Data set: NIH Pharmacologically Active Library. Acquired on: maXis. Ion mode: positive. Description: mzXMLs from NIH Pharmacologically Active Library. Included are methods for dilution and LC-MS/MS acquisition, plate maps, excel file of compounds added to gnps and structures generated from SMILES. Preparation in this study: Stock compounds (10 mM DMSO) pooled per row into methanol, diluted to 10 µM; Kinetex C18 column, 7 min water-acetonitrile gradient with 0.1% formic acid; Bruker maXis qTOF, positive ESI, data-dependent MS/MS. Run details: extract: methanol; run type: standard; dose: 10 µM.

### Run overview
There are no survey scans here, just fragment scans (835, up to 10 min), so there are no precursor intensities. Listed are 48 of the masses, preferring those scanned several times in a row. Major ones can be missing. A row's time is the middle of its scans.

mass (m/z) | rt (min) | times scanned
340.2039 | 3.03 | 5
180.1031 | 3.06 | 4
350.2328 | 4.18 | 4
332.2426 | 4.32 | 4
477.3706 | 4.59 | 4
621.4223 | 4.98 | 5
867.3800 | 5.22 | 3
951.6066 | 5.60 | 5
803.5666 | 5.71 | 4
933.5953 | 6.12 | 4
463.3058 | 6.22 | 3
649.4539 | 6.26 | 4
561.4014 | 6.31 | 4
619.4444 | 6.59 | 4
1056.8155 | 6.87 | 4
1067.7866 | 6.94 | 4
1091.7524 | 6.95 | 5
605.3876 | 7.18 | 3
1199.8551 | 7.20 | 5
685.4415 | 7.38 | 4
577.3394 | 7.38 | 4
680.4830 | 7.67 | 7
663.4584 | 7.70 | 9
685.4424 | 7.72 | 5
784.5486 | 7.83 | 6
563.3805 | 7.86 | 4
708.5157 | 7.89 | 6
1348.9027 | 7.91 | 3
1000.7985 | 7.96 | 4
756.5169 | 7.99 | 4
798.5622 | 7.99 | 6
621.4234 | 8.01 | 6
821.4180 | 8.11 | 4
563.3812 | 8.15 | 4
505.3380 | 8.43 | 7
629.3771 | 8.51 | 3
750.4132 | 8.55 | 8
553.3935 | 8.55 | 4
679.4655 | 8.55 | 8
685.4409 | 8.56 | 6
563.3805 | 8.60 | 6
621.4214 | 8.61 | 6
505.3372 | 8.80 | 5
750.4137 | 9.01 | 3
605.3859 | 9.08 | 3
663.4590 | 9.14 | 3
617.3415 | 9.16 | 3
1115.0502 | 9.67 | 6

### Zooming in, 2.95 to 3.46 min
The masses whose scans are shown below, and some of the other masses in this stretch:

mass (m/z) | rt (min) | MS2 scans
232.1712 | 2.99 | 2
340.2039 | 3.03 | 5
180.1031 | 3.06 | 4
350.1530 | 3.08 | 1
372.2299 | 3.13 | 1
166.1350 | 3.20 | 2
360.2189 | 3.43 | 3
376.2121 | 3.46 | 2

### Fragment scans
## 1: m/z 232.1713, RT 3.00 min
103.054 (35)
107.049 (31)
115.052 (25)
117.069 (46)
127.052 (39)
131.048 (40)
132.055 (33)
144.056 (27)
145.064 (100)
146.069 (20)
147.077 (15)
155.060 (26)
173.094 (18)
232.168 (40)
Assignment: Ion formula C15H22NO+; adduct and structure open. Class: Indanes.

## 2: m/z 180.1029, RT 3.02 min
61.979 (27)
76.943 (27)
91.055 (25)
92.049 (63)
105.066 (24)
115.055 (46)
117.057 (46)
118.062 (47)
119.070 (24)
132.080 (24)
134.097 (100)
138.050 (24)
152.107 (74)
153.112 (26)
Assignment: Best structure, with high confidence: fusaric acid, CCCCc1ccc(C(=O)O)nc1 (C10H13NO2, [M+H]+). Class: Pyridines and derivatives.
Possible structures for C10H13NO2 [M+H]+ (probability): fusaric acid, CCCCc1ccc(C(=O)O)nc1: 0.94 | other: 0.06

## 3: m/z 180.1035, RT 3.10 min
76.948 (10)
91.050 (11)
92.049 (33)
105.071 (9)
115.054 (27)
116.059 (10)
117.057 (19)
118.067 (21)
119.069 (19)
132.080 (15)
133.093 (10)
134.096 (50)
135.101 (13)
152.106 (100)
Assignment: Best structure, with high confidence: fusaric acid, CCCCc1ccc(C(=O)O)nc1 (C10H13NO2, [M+H]+). Class: Pyridines and derivatives.
Possible structures for C10H13NO2 [M+H]+ (probability): fusaric acid, CCCCc1ccc(C(=O)O)nc1: 0.96 | other: 0.04

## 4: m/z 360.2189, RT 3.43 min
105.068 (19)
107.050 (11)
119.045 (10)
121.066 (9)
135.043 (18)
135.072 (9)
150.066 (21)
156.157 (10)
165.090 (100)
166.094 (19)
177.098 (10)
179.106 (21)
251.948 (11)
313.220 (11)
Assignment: Ion formula C21H30NO4+; adduct and structure open.

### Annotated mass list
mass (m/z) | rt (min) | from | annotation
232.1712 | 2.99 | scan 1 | C15H22NO+
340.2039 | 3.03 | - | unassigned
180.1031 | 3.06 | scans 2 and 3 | fusaric acid, C10H13NO2 [M+H]+
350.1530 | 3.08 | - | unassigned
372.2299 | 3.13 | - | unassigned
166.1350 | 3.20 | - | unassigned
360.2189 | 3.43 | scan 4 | C21H30NO4+
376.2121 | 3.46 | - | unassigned